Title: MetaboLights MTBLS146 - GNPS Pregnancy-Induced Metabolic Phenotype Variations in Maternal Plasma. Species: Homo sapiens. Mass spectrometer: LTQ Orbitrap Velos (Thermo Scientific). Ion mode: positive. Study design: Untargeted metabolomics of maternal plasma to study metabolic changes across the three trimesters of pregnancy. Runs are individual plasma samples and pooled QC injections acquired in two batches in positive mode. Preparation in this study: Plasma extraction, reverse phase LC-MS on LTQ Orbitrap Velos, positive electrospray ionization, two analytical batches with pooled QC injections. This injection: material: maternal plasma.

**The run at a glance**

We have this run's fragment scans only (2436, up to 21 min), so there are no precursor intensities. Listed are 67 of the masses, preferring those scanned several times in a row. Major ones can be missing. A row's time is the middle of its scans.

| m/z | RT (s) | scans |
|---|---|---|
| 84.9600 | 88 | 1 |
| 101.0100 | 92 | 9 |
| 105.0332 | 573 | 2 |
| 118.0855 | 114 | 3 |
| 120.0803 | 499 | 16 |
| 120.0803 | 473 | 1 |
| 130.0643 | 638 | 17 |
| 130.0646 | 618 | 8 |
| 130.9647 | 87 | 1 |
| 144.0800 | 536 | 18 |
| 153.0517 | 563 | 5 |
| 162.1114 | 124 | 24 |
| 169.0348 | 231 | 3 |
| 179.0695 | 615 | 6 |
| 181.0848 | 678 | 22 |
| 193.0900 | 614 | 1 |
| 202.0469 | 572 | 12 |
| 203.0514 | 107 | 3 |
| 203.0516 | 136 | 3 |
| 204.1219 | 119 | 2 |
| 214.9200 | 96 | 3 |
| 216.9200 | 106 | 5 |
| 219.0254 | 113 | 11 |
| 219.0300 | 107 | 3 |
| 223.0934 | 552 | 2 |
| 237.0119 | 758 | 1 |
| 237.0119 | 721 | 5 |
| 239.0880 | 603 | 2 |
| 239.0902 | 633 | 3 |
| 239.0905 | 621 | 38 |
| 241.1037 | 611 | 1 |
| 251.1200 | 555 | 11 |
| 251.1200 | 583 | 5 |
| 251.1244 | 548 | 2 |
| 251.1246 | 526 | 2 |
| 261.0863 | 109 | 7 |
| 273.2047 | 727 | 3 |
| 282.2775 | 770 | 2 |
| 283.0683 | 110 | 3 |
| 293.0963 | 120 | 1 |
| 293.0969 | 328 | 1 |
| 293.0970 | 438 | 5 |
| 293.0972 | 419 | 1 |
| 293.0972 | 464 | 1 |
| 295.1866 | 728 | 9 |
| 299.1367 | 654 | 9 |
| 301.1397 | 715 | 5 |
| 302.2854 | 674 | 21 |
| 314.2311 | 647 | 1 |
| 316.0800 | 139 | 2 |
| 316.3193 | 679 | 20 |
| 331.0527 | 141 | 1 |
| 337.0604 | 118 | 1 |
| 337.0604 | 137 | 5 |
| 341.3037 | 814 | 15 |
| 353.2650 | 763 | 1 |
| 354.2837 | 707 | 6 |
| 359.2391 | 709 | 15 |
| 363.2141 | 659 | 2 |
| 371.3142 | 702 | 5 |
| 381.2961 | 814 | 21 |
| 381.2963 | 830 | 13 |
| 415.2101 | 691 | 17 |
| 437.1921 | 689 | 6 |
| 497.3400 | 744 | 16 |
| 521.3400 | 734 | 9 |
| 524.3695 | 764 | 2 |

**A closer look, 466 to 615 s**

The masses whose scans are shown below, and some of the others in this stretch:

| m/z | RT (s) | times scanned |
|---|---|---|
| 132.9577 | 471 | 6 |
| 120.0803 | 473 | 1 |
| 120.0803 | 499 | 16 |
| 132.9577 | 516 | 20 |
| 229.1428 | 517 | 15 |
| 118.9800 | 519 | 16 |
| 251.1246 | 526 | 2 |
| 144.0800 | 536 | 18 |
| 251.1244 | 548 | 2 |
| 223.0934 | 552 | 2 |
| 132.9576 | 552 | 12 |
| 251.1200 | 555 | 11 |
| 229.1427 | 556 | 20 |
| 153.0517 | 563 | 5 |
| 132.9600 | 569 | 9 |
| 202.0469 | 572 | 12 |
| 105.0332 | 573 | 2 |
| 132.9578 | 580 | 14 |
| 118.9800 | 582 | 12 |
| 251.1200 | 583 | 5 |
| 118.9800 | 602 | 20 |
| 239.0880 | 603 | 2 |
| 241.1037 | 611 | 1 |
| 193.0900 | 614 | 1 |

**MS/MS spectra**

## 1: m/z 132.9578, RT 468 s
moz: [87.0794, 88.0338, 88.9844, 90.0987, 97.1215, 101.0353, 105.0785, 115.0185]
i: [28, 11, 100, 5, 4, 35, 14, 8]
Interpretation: Reads as inorganic or metal-containing ion. A better scan would help confirm this.

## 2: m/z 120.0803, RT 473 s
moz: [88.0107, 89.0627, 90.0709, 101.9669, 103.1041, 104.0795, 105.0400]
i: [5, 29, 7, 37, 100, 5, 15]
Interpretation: Tentative composition C8H10N+. A better scan would help confirm this. Much of the strong signal is not assigned to this ion.

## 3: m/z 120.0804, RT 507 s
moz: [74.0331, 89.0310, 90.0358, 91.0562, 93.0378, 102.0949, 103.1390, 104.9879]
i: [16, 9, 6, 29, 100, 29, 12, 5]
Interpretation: Tentative composition C8H10N+. A better scan would help confirm this. Much of the strong signal is not assigned to this ion.

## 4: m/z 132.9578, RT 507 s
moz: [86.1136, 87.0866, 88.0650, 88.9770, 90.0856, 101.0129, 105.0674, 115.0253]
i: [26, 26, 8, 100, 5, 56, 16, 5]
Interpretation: Reads as inorganic or metal-containing ion. A better scan would help confirm this.

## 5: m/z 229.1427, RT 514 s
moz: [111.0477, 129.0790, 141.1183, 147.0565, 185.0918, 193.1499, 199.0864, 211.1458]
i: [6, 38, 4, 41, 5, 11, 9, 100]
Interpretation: Tentative composition C12H21O4+. A better scan would help confirm this. Much of the strong signal is not assigned to this ion.

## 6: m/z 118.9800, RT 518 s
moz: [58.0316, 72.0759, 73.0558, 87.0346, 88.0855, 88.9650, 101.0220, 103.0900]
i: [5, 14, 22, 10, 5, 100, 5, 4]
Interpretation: Reads as inorganic or metal-containing ion. A better scan would help confirm this.

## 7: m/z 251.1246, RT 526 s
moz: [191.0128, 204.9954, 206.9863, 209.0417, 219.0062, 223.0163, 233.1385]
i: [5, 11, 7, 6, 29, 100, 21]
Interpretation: Tentative composition C12H20NaO4+. This ion alone may not settle the call. Much of the strong signal is not assigned to this ion.

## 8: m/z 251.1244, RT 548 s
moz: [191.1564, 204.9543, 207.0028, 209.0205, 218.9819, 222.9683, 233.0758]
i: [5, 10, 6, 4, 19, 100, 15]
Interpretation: Composition C12H20NaO4+; not identified further. This ion alone may not settle the call. Much of the strong signal is not assigned to this ion.

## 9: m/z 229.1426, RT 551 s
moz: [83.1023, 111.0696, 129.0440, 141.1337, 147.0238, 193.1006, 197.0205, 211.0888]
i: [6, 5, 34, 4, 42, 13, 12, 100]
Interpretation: Tentative composition C12H21O4+. A better scan would help confirm this. Much of the strong signal is not assigned to this ion.

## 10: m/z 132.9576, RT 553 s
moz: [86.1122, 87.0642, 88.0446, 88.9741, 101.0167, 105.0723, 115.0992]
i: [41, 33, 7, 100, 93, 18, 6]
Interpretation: Reads as inorganic or metal-containing ion. A better scan would help confirm this.

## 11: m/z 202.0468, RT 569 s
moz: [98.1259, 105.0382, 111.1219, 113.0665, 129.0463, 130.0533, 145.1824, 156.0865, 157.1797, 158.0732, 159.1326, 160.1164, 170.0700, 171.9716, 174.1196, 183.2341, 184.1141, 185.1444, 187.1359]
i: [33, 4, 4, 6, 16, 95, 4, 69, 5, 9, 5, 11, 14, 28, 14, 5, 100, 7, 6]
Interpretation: Composition C9H9NNaO3+; not identified further. This ion alone may not settle the call. Much of the strong signal is not assigned to this ion.

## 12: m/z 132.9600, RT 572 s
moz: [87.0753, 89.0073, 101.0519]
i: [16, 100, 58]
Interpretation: Reads as inorganic or metal-containing ion. A better scan would help confirm this.

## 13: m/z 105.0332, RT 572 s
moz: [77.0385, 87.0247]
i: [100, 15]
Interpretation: Tentative composition C7H5O+.
Fragment ions:
  77.0385: C6H5+

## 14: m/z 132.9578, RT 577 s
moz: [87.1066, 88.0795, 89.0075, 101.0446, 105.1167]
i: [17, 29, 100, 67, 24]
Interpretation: Reads as inorganic or metal-containing ion. A better scan would help confirm this.

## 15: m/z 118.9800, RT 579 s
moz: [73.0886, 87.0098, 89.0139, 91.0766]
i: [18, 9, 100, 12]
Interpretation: Reads as inorganic or metal-containing ion. A better scan would help confirm this.

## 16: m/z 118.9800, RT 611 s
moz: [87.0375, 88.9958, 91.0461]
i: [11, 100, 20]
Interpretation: Reads as inorganic or metal-containing ion. A better scan would help confirm this.

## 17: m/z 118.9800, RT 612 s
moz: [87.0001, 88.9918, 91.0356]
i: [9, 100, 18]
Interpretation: Reads as inorganic or metal-containing ion. A better scan would help confirm this.

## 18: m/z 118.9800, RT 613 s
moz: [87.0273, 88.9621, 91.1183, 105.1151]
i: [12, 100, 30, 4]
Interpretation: Reads as inorganic or metal-containing ion. A better scan would help confirm this.

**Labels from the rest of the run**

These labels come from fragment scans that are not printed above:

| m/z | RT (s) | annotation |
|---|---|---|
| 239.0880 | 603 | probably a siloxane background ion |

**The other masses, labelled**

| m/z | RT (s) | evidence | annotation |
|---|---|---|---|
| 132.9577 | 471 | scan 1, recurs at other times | probably an inorganic or metal-containing ion (perhaps background, or a peak's tail) |
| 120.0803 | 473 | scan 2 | tentatively C8H10N+ (the spectrum may be mixed) |
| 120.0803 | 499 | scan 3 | tentatively C8H10N+ (the spectrum may be mixed) |
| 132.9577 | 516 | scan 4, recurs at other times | probably an inorganic or metal-containing ion (perhaps background, or a peak's tail) |
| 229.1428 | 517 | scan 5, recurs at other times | tentatively C12H21O4+ (the spectrum may be mixed) (perhaps background, or a peak's tail) |
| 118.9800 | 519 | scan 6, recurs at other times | probably an inorganic or metal-containing ion (perhaps background, or a peak's tail) |
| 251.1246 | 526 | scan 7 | tentatively C12H20NaO4+ (the spectrum may be mixed) |
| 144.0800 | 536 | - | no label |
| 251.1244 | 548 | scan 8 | probably C12H20NaO4+ (the spectrum may be mixed) |
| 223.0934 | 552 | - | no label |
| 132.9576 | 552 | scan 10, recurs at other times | probably an inorganic or metal-containing ion (perhaps background, or a peak's tail) |
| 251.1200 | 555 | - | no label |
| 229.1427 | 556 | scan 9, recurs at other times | tentatively C12H21O4+ (the spectrum may be mixed) (perhaps background, or a peak's tail) |
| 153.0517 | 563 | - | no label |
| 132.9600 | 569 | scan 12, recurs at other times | probably an inorganic or metal-containing ion (perhaps background, or a peak's tail) |
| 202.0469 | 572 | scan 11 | probably C9H9NNaO3+ (the spectrum may be mixed) |
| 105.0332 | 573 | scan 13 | tentatively C7H5O+ |
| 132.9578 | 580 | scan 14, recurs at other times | probably an inorganic or metal-containing ion (perhaps background, or a peak's tail) |
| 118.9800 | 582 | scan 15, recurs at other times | probably an inorganic or metal-containing ion (perhaps background, or a peak's tail) |
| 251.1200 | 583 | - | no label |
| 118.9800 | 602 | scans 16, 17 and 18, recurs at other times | probably an inorganic or metal-containing ion (perhaps background, or a peak's tail) |
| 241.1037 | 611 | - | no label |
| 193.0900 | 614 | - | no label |